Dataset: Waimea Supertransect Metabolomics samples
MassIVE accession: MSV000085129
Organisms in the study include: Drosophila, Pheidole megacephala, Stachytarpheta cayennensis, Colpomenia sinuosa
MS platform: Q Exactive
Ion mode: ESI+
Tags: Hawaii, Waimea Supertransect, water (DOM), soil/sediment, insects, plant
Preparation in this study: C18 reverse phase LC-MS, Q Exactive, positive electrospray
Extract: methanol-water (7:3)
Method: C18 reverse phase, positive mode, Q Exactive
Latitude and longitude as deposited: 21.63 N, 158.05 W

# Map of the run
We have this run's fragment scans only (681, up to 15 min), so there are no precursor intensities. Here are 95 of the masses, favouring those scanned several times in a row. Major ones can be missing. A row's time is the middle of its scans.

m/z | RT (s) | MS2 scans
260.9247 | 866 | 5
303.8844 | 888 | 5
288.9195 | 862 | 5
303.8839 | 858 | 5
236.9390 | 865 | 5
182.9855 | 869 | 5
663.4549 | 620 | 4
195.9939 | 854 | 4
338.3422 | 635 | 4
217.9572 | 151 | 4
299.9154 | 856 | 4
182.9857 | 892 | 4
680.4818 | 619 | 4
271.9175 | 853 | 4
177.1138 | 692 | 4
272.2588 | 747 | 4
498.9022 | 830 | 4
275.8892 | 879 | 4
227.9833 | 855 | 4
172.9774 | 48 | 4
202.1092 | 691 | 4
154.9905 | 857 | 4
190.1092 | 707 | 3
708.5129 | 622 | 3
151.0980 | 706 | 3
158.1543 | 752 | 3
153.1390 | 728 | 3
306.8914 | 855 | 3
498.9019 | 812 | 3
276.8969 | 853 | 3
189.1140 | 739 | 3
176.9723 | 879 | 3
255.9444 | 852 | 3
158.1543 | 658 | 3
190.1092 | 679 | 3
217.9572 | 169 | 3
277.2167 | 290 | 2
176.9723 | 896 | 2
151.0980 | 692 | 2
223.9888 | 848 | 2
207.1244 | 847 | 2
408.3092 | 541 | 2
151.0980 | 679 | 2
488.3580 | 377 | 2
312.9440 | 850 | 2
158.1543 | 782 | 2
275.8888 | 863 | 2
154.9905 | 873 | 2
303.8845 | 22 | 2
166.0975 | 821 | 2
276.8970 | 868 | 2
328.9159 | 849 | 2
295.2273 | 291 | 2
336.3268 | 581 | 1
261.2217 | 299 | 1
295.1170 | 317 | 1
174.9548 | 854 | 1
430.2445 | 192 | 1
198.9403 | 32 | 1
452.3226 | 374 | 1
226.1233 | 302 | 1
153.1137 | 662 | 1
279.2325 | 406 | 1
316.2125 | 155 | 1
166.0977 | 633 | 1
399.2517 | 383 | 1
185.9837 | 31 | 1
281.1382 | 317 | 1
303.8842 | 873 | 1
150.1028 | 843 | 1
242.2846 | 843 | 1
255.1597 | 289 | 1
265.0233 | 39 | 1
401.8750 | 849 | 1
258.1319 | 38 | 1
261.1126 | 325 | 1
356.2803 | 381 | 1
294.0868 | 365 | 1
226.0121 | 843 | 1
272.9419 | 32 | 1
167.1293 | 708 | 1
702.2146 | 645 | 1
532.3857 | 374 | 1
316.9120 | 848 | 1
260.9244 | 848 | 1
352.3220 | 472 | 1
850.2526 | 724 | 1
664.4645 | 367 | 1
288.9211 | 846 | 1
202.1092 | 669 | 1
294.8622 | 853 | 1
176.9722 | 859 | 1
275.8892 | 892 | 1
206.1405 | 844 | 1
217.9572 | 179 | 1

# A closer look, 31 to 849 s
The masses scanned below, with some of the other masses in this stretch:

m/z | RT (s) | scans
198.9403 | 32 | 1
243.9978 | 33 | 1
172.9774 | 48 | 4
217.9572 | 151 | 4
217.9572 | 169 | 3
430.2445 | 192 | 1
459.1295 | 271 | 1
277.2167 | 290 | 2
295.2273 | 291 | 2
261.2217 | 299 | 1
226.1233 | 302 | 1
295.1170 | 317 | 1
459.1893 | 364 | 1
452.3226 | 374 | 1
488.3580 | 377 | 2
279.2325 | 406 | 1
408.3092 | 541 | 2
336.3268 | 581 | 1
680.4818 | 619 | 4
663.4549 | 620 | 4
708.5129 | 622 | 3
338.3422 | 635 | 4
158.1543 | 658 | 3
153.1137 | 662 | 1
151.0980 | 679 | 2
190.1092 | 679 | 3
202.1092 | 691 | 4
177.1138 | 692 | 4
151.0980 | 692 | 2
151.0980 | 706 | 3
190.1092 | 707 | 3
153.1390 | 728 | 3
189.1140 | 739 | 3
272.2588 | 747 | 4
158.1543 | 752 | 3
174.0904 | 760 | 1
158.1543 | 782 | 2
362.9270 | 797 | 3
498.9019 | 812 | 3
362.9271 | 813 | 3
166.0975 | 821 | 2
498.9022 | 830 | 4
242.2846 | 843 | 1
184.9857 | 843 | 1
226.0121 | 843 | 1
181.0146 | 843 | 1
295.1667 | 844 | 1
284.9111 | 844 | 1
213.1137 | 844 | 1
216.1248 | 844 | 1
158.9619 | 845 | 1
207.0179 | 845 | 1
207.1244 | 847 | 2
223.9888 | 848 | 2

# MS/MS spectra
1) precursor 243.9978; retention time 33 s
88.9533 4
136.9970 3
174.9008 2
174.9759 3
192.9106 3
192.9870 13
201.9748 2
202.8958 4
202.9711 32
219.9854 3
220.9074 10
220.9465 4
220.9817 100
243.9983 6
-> Reads as inorganic or metal-containing ion. (p = 0.80)

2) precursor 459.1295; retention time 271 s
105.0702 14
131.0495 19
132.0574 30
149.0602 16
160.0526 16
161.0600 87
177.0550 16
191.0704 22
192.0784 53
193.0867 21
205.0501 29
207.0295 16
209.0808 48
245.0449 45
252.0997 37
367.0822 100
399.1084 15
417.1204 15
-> Tentatively COc1cc(C2Oc3c(OC)cc4ccc(=O)oc4c3OC2COC(C)=O)cc(OC)c1O or a related isomer (C23H22O10, [M+H]+). (p = 0.52).
Possible structures for C23H22O10 [M+H]+ (probability): COc1cc(C2Oc3c(OC)cc4ccc(=O)oc4c3OC2COC(C)=O)cc(OC)c1O, p=35%; COc1cc(C2Oc3c(c(OC)cc4ccc(=O)oc34)OC2COC(C)=O)cc(OC)c1O (in silico), p=4%; not listed, p=61%
Peak assignments: 105.0702 C8H9+; 131.0495 C9H7O+; 132.0574 C9H8O+•; 149.0602 C9H9O2+; 160.0526 C10H8O2+•; 161.0600 C10H9O2+; 177.0550 C10H9O3+; 191.0704 C11H11O3+; 192.0784 C11H12O3+•; 193.0867 C11H13O3+; 205.0501 C11H9O4+; 207.0295 C10H7O5+; 209.0808 C11H13O4+; 245.0449 C13H9O5+; 252.0997 C13H16O5+•; 367.0822 C20H15O7+ (loss of C3H8O3); 399.1084 C21H19O8+ (loss of C2H4O2); 417.1204 C21H21O9+ (loss of C2H2O)

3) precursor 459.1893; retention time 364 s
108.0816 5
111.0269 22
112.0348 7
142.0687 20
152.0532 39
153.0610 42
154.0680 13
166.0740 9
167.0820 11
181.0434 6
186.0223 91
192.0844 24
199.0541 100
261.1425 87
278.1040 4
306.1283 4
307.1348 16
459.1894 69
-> Candidate ion formulas, none certain: C23H31N4O2S2+, score 0.21.

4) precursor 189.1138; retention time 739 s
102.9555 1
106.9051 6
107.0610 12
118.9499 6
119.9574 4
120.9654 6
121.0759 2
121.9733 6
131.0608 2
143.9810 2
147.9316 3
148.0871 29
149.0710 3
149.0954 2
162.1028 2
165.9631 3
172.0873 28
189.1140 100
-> The ion is C10H13N4+. This scan alone may not settle the call. (p = 0.98).
Peak assignments: 107.0610 C6H7N2+ (loss of C4H6N2); 121.0759 C7H9N2+ (loss of C3H4N2); 131.0608 C8H7N2+ (loss of C2H6N2); 148.0871 C8H10N3+ (loss of C2H3N); 162.1028 C9H12N3+ (loss of HCN); 172.0873 C10H10N3+ (loss of NH3); 189.1140 C10H13N4+ precursor

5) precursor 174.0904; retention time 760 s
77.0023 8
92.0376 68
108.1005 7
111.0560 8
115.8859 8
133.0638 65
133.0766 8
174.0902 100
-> No confident match or formula.

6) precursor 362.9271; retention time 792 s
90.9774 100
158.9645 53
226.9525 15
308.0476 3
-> Reads as salt cluster ion. (p = 0.94)

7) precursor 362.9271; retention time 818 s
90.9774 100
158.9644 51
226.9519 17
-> Reads as salt cluster ion. (p = 0.94)

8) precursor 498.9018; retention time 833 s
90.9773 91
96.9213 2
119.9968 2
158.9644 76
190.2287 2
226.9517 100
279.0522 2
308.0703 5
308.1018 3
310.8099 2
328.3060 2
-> Reads as salt cluster ion. (p = 0.96)

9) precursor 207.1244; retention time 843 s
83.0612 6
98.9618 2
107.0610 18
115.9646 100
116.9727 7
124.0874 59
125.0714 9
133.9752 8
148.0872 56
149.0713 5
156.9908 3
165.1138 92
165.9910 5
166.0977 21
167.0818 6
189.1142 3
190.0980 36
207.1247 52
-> The ion is C10H15N4O+. (p = 0.95).
Peak assignments: 83.0612 C4H7N2+; 107.0610 C6H7N2+; 124.0874 C6H10N3+ (loss of C4H5NO); 125.0714 C6H9N2O+ (loss of C4H6N2); 148.0872 C8H10N3+ (loss of C2H5NO); 149.0713 C8H9N2O+ (loss of C2H6N2); 165.1138 C8H13N4+ (loss of C2H2O); 166.0977 C8H12N3O+ (loss of C2H3N); 190.0980 C10H12N3O+ (loss of NH3); 207.1247 C10H15N4O+ precursor

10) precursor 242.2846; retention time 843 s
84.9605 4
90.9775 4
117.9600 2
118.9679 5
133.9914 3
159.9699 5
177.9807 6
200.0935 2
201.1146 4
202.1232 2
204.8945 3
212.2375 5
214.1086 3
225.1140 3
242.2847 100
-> Tentative composition C16H36N+. This scan alone may not settle the call.

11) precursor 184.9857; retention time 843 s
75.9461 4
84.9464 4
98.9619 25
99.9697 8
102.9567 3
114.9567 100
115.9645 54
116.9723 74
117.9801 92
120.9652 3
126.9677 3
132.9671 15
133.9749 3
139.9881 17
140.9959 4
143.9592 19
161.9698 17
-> Reads as inorganic or metal-containing ion. (p = 0.80)

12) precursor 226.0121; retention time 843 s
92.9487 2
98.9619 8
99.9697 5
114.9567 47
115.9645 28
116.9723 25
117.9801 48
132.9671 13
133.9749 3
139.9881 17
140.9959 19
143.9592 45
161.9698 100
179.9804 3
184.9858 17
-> Reads as inorganic or metal-containing ion. (p = 0.80)

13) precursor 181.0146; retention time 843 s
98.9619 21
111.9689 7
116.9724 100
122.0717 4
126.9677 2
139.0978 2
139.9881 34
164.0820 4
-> Reads as inorganic or metal-containing ion. (p = 0.80)

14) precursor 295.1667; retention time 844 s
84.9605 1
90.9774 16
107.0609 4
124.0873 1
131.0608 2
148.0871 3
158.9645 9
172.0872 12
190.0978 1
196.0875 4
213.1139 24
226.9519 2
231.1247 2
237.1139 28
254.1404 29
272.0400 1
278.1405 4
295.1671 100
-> The ion is C16H19N6+. This scan alone may not settle the call. (p = 0.93).
Peak assignments: 107.0609 C6H7N2+; 131.0608 C8H7N2+; 148.0871 C8H10N3+; 172.0872 C10H10N3+; 196.0875 C12H10N3+ (loss of C4H9N3); 213.1139 C12H13N4+ (loss of C4H6N2); 237.1139 C14H13N4+ (loss of C2H6N2); 254.1404 C14H16N5+ (loss of C2H3N); 278.1405 C16H16N5+ (loss of NH3); 295.1671 C16H19N6+ precursor

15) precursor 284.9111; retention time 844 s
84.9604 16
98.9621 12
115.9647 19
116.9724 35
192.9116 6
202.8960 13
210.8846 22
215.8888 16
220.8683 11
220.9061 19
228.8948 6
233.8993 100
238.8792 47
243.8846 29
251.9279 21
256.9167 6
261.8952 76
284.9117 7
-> Reads as inorganic or metal-containing ion. (p = 0.80)

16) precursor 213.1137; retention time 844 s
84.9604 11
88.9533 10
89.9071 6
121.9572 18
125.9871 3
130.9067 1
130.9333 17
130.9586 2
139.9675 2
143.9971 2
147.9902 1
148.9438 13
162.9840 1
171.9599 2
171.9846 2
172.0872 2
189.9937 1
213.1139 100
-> Reads as inorganic or metal-containing ion. (p = 0.80)

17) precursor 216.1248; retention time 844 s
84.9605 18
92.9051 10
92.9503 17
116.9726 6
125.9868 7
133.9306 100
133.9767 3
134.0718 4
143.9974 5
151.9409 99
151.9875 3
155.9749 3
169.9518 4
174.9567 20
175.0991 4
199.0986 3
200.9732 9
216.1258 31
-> The ion is C11H14N5+. This scan alone may not settle the call. Much of the strong signal is not assigned to this ion.

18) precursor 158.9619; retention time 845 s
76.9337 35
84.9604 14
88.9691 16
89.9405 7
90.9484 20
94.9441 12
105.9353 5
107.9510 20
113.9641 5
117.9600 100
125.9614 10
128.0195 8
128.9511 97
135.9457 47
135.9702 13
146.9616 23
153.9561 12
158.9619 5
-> Reads as salt cluster ion. (p = 0.80)

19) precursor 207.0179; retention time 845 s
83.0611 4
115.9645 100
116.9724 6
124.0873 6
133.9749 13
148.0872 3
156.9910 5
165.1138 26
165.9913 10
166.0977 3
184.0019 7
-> Reads as inorganic or metal-containing ion. This scan alone may not settle the call. (p = 0.78)

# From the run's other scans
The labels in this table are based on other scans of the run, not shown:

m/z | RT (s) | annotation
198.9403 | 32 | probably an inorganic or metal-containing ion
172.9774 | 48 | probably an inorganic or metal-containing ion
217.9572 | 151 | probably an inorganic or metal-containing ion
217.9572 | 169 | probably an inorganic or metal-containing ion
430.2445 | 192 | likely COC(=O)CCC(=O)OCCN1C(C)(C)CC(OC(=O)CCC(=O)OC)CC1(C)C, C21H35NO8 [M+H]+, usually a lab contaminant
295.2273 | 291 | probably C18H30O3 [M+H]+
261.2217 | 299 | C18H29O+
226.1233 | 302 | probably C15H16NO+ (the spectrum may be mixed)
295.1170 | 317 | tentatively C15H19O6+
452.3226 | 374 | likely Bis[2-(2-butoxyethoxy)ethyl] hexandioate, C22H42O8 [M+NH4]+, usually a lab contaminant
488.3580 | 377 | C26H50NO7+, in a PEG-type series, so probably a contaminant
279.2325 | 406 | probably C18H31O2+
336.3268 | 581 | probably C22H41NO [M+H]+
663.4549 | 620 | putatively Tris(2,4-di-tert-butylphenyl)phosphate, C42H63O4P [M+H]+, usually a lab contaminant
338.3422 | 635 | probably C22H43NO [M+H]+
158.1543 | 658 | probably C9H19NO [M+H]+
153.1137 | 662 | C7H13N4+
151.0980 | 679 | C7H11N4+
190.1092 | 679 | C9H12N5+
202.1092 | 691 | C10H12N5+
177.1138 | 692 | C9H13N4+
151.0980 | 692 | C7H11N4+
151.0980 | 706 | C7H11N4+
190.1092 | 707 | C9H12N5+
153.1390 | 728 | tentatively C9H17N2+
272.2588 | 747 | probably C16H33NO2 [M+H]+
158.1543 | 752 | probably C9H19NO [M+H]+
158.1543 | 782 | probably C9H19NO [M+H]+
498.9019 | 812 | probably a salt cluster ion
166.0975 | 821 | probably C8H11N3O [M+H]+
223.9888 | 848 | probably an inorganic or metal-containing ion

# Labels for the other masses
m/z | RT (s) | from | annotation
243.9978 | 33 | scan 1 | probably an inorganic or metal-containing ion
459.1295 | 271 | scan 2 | tentatively COc1cc(C2Oc3c(OC)cc4ccc(=O)oc4c3OC2COC(C)=O)cc(OC)c1O or an isomer, C23H22O10 [M+H]+
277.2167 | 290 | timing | probably [M+H-H2O]+ of the molecule that gives 295.2273 (C18H30O3)
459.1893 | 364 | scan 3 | unassigned
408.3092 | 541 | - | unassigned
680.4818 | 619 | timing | probably [M+NH4]+ of the molecule that gives 663.4549 (putatively Tris(2,4-di-tert-butylphenyl)phosphate), usually a lab contaminant
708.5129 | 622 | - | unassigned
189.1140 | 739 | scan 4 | probably C10H13N4+
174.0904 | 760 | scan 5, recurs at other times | unassigned (perhaps background, or a peak's tail)
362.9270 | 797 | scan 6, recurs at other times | probably a salt cluster ion (perhaps background, or a peak's tail)
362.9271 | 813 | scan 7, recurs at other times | probably a salt cluster ion (perhaps background, or a peak's tail)
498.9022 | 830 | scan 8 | probably a salt cluster ion
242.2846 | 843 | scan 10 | tentatively C16H36N+
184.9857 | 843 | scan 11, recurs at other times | probably an inorganic or metal-containing ion (perhaps background, or a peak's tail)
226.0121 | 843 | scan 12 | probably an inorganic or metal-containing ion
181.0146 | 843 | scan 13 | probably an inorganic or metal-containing ion
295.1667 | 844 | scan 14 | probably C16H19N6+
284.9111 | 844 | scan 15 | probably an inorganic or metal-containing ion
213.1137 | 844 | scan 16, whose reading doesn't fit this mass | unassigned
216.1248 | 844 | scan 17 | probably C11H14N5+ (the spectrum may be mixed)
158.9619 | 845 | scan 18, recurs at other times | probably a salt cluster ion (perhaps background, or a peak's tail)
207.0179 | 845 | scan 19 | probably an inorganic or metal-containing ion
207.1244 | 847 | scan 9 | C10H15N4O+

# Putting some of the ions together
- At 291 s, 2 masses probably come from one molecule, C18H30O3: 295.2273 [M+H]+ and 277.2167 [M+H-H2O]+.
- At 620 s, 2 masses probably come from one molecule, putatively Tris(2,4-di-tert-butylphenyl)phosphate (C42H63O4P), usually a lab contaminant: 663.4549 [M+H]+ and 680.4818 [M+NH4]+.